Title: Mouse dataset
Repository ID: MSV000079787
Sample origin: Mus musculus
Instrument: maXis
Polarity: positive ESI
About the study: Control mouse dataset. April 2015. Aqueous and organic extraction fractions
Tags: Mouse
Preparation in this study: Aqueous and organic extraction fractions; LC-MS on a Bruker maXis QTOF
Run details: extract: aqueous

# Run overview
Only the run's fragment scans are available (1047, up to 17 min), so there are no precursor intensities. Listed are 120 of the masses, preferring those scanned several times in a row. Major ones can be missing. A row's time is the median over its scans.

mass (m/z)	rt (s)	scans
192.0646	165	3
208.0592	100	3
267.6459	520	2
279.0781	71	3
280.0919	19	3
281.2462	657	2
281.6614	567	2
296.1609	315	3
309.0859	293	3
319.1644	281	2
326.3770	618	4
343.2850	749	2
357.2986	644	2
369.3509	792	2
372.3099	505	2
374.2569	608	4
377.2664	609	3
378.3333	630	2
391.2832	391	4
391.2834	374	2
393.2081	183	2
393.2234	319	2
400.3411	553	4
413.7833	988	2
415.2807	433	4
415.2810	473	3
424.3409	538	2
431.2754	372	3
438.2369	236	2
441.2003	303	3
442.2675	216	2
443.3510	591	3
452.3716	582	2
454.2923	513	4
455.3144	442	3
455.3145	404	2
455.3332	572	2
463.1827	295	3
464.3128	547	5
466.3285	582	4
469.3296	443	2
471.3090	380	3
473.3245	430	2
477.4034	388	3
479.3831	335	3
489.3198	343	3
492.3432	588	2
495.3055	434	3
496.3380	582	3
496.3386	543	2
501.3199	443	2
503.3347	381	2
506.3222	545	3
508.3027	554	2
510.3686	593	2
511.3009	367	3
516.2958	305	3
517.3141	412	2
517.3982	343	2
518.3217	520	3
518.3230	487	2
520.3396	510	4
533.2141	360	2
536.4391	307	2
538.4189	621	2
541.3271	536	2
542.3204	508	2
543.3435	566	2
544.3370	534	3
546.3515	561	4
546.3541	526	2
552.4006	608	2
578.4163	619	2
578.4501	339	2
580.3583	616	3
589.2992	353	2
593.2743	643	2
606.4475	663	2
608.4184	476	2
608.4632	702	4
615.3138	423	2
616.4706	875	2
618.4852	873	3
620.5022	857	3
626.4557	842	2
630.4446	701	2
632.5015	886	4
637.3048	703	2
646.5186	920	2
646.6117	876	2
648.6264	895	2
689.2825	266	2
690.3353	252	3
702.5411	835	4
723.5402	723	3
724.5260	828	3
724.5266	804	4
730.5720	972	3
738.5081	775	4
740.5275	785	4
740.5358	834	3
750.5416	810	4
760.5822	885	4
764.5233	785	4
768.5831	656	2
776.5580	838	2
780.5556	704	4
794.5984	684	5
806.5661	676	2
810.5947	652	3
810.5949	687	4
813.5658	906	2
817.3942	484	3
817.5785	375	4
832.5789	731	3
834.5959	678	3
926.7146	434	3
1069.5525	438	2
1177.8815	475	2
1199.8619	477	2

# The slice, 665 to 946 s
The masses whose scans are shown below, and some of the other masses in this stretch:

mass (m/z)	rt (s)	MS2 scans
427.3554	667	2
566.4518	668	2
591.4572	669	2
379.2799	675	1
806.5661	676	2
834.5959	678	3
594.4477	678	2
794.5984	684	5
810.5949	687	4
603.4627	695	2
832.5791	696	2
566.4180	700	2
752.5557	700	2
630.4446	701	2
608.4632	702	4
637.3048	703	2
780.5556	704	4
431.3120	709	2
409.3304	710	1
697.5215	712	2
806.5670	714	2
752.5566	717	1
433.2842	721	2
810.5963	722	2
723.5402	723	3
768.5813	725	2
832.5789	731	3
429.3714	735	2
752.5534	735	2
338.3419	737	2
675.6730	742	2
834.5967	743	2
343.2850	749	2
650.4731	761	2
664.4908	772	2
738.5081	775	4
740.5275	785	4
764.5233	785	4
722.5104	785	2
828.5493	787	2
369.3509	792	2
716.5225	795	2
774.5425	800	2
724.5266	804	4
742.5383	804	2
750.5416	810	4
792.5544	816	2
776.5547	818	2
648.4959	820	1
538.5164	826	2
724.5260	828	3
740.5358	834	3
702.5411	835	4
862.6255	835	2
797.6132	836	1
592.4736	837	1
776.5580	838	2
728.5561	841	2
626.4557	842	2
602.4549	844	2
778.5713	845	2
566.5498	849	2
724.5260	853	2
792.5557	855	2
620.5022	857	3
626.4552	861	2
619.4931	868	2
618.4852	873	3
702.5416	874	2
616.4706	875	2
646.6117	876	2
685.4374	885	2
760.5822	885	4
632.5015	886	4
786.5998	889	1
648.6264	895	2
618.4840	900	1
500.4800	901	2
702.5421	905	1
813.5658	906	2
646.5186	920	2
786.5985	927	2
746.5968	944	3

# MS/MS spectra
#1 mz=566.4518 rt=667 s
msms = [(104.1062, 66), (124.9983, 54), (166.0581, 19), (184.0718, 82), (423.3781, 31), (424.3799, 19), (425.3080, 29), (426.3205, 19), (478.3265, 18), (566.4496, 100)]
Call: A weak lead: PC O-22:0, C30H64NO6P, [M+H]+.

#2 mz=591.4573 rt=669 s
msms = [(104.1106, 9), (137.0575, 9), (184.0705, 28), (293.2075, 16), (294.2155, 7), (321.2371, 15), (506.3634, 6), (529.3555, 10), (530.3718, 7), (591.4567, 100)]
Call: No annotation.

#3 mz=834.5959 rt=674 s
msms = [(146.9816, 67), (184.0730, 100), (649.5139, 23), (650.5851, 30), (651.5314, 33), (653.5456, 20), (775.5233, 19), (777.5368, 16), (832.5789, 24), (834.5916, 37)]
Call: Likely the lipid PC 40:6 (C48H84NO8P, [M+H]+). This scan alone may not settle the call. Estimated probability 0.84.
Peak formulas, by exact mass: 834.5916: precursor | 777.5368: C45H78O8P+ | 775.5233: C45H76O8P+

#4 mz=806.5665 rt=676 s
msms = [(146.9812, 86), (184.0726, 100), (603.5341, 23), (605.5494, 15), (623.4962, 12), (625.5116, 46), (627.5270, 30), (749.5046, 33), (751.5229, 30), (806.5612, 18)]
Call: A weak lead: PC 38:6, C46H80NO8P, [M+H]+. Estimated probability 0.61.
Peak formulas, by exact mass: 806.5612: precursor | 751.5229: C43H76O8P+ | 749.5046: C43H74O8P+ | 623.4962: C34H72O7P+ | 605.5494: C39H73O4+ | 603.5341: C39H71O4+

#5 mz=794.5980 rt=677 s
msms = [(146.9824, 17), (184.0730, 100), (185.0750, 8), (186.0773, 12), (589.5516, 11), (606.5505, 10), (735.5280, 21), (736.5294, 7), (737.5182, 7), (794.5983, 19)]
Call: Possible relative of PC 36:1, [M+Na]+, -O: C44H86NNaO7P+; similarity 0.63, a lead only.

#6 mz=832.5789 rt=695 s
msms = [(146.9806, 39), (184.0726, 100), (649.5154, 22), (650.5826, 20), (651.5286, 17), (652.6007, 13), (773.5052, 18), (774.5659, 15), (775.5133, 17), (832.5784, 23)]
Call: A weak lead: PC 40:7, C48H82NO8P, [M+H]+. Estimated probability 0.53.
Peak formulas, by exact mass: 832.5784: precursor | 775.5133: C44H74NO8P+• | 773.5052: C45H74O8P+ | 652.6007: C44H78NO2+

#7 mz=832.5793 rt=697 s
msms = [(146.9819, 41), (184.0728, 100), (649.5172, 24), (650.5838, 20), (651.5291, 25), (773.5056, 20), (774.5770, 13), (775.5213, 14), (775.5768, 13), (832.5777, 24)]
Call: A weak lead: PC 40:7, C48H82NO8P, [M+H]+. Estimated probability 0.55.
Peak formulas, by exact mass: 775.5213: C45H76O8P+ | 774.5770: C46H81NO6P+ | 773.5056: C45H74O8P+

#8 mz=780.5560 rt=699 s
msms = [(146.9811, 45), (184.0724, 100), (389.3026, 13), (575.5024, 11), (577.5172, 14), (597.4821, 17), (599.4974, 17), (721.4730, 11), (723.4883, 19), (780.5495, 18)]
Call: A weak lead: PC 36:5, C44H78NO8P, [M+H]+. This scan alone may not settle the call. Estimated probability 0.65.
Peak formulas, by exact mass: 599.4974: C39H67O4+ | 577.5172: C37H69O4+ | 575.5024: C37H67O4+ | 389.3026: C25H41O3+

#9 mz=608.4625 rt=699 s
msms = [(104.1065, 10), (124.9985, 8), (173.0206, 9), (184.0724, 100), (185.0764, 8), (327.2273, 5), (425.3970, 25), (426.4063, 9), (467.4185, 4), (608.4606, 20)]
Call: LPC 24:0, C32H66NO7P, [M+H]+; lysophosphatidylcholine by its class-specific fragments.
Peak formulas, by exact mass: 608.4606: precursor | 426.4063: C30H52N+ | 425.3970: C27H53O3+ | 327.2273: C15H36O5P+ | 173.0206: C3H10O6P+ | 124.9985: C2H6O4P+ | 104.1065: C5H14NO+

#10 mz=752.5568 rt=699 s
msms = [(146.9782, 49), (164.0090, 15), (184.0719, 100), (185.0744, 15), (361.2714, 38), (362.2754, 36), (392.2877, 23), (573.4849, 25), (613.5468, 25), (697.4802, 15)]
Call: Tentative composition C43H79NO7P+. Estimated probability 0.59.
Peak formulas, by exact mass: 573.4849: C37H65O4+ | 361.2714: C23H37O3+ | 164.0090: C4H7NO4P+

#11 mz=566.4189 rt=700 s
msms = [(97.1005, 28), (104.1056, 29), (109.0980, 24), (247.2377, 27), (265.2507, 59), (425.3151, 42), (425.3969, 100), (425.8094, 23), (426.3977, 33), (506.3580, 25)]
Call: Tentative composition C29H61NO7P+. This scan alone may not settle the call.

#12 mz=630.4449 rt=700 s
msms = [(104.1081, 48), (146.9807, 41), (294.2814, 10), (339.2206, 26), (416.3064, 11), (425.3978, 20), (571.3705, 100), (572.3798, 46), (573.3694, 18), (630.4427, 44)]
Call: Comes out with scan 9, and the two masses fit one molecule, C32H66NO7P, as [M+H]+ there and [M+Na]+ here. Likely the lipid LPC 24:0 (C32H66NO7P, [M+Na]+). Estimated probability 0.76.
Peak formulas, by exact mass: 630.4427: precursor | 571.3705: C29H57NaO7P+ | 425.3978: C27H53O3+ | 146.9807: C2H5NaO4P+

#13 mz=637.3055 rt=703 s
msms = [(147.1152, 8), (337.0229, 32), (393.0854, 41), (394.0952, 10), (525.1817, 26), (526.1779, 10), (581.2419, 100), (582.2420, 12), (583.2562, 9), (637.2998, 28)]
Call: Tentative composition C33H51O8P2+. Estimated probability 0.58.
Chance of each structure for C33H50O8P2 [M+H]+: 0.47 CC(C)(C)c1ccc(OP2(=O)OCC3(CO2)COP(=O)(Oc2ccc(C(C)(C)C)cc2C(C)(C)C)OC3)c(C(C)(C)C)c1 | 0.53 not listed
Peak formulas, by exact mass: 637.2998: precursor | 583.2562: C29H45O8P2+ | 581.2419: C29H43O8P2+ | 393.0854: C15H23O8P2+

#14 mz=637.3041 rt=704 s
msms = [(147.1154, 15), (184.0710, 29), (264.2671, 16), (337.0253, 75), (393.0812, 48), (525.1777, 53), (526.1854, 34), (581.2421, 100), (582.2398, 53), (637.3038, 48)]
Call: Neutral losses: C4H8 to 581.2421. Small ions: 147.1154 C11H15+.

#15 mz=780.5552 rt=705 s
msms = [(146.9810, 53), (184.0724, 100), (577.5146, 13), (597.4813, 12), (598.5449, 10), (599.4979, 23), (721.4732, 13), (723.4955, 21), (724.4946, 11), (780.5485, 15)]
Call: Likely the lipid PC 36:5 (C44H78NO8P, [M+H]+). This scan alone may not settle the call. Estimated probability 0.74.
Peak formulas, by exact mass: 721.4732: C41H70O8P+ | 599.4979: C39H67O4+ | 597.4813: C32H70O7P+ | 577.5146: C37H69O4+

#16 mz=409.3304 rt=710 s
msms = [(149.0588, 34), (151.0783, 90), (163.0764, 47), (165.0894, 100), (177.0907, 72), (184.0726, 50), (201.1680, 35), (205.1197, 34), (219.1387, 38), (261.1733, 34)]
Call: Unknown.

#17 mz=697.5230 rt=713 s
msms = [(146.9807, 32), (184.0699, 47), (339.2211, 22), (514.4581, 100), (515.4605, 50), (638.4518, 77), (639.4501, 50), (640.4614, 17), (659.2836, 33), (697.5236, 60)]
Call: Ion C37H75N2NaO6P+, likely [M+Na]+ of C37H75N2O6P; structure open. Estimated probability 0.76.
Peak formulas, by exact mass: 697.5236: precursor | 640.4614: C34H68NNaO6P+ | 638.4518: C34H66NNaO6P+ | 146.9807: C2H5NaO4P+

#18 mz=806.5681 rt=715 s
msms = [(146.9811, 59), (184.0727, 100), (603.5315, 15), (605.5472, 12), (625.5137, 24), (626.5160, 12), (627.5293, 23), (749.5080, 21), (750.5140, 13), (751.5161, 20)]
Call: A weak lead: PC 38:6, C46H80NO8P, [M+H]+. Estimated probability 0.60.
Peak formulas, by exact mass: 750.5140: C43H75O8P+• | 749.5080: C43H74O8P+ | 627.5293: C41H71O4+ | 605.5472: C39H73O4+ | 603.5315: C39H71O4+

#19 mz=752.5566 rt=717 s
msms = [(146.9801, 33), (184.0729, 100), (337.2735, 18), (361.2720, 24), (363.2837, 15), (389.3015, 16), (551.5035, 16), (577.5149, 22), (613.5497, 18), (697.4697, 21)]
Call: Tentative composition C43H79NO7P+. Estimated probability 0.80. Class: Glycerophospholipids.
Peak formulas, by exact mass: 613.5497: C41H73O3+ | 577.5149: C37H69O4+ | 389.3015: C25H41O3+ | 361.2720: C23H37O3+ | 337.2735: C21H37O3+

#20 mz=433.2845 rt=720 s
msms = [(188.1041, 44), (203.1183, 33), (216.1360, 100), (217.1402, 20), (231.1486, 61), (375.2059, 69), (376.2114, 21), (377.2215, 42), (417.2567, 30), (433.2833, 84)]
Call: The ion is C28H37N2O2+.

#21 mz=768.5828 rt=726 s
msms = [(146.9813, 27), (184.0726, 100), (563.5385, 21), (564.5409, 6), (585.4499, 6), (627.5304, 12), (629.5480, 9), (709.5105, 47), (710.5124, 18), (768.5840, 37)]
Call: Tentative composition C42H84NNaO7P+. This scan alone may not settle the call. Estimated probability 0.70.
Peak formulas, by exact mass: 768.5840: precursor | 709.5105: C39H75NaO7P+ | 563.5385: C37H71O3+ | 146.9813: C2H5NaO4P+

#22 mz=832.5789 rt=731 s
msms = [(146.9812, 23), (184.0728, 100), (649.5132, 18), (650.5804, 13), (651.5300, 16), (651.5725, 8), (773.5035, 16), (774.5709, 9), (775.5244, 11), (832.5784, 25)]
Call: A weak lead: PC 40:7, C48H82NO8P, [M+H]+. Estimated probability 0.55.
Peak formulas, by exact mass: 775.5244: C45H76O8P+

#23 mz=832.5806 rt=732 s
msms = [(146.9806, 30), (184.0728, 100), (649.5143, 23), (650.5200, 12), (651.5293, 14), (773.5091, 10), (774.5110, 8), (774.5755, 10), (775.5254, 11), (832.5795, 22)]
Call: Tentative composition C46H84NNaO8P+. Estimated probability 0.61.
Peak formulas, by exact mass: 832.5795: precursor | 773.5091: C43H75NaO8P+ | 650.5200: C37H74NNaO4P+ | 146.9806: C2H5NaO4P+

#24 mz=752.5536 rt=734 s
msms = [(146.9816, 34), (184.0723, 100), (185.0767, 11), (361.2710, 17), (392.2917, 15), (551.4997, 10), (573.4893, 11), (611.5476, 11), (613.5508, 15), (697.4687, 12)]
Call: Formula candidates: C41H80NNaO7P+ 0.43.

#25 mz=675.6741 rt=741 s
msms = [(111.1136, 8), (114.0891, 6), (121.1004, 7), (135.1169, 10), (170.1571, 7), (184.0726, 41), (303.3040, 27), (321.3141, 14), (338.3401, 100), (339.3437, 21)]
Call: The ion at 338.3401 would be the monomer if this is a proton-bound dimer. Small ions: 135.1169 C10H15+, 121.1004 C9H13+.

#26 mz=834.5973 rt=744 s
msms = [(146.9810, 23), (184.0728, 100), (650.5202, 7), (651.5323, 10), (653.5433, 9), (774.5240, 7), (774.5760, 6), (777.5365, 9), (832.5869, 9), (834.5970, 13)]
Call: Ion C48H85NO8P+, likely [M+H]+ of C48H84NO8P; structure open. Estimated probability 0.95.
Peak formulas, by exact mass: 834.5970: precursor | 777.5365: C45H78O8P+ | 774.5760: C46H81NO6P+ | 653.5433: C36H78O7P+

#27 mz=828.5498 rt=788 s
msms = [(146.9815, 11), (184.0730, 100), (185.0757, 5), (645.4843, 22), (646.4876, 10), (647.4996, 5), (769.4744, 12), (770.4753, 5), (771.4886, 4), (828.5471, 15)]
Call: Tentative composition C46H80NNaO8P+. Estimated probability 0.89.
Peak formulas, by exact mass: 828.5471: precursor | 769.4744: C43H71NaO8P+ | 146.9815: C2H5NaO4P+

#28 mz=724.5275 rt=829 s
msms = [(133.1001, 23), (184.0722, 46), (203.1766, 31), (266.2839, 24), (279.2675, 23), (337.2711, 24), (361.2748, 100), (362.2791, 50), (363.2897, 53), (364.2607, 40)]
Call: The ion is C41H75NO7P+. This scan alone may not settle the call. Estimated probability 0.97.
Peak formulas, by exact mass: 361.2748: C26H35N+• | 337.2711: C21H37O3+ | 279.2675: C19H35O+ | 266.2839: C18H36N+ | 133.1001: C10H13+

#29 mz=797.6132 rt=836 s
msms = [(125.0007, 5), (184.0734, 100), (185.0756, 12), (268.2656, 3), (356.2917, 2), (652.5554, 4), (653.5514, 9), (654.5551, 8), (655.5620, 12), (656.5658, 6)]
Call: Tentative composition C45H86N2O7P+. Another ion of the same compound would help confirm this. Estimated probability 0.50.
Peak formulas, by exact mass: 654.5551: C39H77NO4P+

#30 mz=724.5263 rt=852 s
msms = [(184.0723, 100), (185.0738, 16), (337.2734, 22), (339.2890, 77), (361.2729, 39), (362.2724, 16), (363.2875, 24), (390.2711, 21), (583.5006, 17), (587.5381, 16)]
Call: Tentative composition C41H75NO7P+. Estimated probability 0.72.
Peak formulas, by exact mass: 587.5381: C39H71O3+ | 363.2875: C23H39O3+ | 361.2729: C23H37O3+ | 339.2890: C21H39O3+ | 337.2734: C21H37O3+

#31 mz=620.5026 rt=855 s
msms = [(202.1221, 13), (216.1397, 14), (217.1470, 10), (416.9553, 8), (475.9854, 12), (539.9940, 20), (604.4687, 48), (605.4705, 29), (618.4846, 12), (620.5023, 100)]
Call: No annotation.

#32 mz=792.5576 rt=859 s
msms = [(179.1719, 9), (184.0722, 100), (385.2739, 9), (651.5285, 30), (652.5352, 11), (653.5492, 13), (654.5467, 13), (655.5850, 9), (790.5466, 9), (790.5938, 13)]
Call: Not annotated.

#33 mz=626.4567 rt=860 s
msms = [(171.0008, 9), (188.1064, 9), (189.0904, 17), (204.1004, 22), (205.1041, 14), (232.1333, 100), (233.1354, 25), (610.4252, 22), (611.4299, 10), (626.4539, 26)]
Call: No annotation.

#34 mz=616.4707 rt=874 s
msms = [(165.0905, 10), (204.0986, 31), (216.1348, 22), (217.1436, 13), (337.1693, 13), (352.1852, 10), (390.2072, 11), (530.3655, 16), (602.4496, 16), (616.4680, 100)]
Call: Formula candidates: C34H67NO6P+ 0.10.

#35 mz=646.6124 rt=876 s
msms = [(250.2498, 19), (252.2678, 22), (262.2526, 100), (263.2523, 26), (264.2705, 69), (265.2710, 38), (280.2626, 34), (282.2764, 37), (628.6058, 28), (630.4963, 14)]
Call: Ion C42H80NO3+, likely [M+H]+ of C42H79NO3; structure open.

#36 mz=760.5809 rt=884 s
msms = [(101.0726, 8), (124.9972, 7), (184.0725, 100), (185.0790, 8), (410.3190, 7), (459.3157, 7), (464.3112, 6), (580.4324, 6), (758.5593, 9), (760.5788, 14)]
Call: Likely the lipid PC 34:1 (C42H82NO8P, [M+H]+). Estimated probability 0.76.
Peak formulas, by exact mass: 760.5788: precursor | 580.4324: C30H63NO7P+ | 464.3112: C23H47NO6P+

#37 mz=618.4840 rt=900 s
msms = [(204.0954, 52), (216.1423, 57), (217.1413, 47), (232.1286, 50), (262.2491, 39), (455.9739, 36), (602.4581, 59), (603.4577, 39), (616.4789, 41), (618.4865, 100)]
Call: Tentative composition C34H69NO6P+.

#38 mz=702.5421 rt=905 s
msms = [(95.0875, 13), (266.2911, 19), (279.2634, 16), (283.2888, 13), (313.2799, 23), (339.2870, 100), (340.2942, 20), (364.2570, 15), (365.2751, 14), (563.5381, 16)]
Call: The ion is C39H77NO7P+.

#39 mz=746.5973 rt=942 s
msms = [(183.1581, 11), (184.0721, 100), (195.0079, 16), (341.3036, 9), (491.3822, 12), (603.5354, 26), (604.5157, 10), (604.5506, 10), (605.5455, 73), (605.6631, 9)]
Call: Unknown.

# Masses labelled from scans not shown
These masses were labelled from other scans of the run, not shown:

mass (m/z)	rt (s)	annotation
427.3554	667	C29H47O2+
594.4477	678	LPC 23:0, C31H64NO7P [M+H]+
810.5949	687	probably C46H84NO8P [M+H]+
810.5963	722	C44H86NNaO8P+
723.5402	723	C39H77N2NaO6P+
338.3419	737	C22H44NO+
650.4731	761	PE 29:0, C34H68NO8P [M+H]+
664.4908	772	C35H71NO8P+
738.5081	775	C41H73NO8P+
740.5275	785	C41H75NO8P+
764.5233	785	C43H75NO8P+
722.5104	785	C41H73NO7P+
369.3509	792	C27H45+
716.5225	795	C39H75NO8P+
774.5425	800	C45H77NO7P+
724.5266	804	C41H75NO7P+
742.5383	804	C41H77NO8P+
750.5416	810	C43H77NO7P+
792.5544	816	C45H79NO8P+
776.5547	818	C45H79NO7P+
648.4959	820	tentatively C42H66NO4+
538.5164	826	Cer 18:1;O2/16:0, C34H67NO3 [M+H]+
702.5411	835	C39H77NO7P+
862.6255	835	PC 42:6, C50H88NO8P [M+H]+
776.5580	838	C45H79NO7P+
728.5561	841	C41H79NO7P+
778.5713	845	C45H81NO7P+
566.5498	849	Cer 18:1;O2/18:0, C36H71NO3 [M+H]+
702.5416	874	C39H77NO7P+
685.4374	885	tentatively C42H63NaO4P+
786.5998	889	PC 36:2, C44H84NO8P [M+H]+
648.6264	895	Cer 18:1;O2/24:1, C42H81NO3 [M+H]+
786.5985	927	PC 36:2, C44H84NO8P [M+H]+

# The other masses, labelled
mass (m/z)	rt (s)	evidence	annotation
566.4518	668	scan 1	tentatively PC O-22:0, C30H64NO6P [M+H]+
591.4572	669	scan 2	no label
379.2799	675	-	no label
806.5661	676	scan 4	tentatively PC 38:6, C46H80NO8P [M+H]+
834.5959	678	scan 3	likely PC 40:6, C48H84NO8P [M+H]+
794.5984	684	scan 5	no label
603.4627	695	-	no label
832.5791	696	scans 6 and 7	tentatively PC 40:7, C48H82NO8P [M+H]+
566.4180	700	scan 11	tentatively C29H61NO7P+
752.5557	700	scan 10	tentatively C43H79NO7P+
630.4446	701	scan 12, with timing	probably [M+Na]+ of the molecule that gives 608.4632 (LPC 24:0)
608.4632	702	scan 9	LPC 24:0, C32H66NO7P [M+H]+
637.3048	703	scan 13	tentatively C33H51O8P2+
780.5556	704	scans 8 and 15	likely PC 36:5, C44H78NO8P [M+H]+
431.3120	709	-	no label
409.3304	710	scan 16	no label
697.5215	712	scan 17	probably C37H75N2O6P [M+Na]+
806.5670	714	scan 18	tentatively PC 38:6, C46H80NO8P [M+H]+
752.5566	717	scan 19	tentatively C43H79NO7P+
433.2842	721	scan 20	probably C28H37N2O2+
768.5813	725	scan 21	tentatively C42H84NNaO7P+
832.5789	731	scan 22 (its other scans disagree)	tentatively PC 40:7, C48H82NO8P [M+H]+
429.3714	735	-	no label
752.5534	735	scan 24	no label
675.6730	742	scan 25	no label
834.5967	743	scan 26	probably C48H84NO8P [M+H]+
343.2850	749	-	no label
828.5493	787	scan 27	tentatively C46H80NNaO8P+
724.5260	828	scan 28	probably C41H75NO7P+
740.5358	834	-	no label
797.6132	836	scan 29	tentatively C45H86N2O7P+
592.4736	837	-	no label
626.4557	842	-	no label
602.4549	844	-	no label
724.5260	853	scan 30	tentatively C41H75NO7P+
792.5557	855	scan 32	no label
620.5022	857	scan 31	no label
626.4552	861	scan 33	no label
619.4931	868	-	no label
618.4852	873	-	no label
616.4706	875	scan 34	no label
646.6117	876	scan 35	probably C42H79NO3 [M+H]+
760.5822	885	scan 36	likely PC 34:1, C42H82NO8P [M+H]+
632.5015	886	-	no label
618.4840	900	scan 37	tentatively C34H69NO6P+
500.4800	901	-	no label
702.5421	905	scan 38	probably C39H77NO7P+
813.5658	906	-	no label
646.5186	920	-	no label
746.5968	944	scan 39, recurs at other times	no label (perhaps background, or a peak's tail)

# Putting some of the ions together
- At 702 s, 2 masses probably come from one molecule, LPC 24:0 (C32H66NO7P): 608.4632 [M+H]+ and 630.4446 [M+Na]+.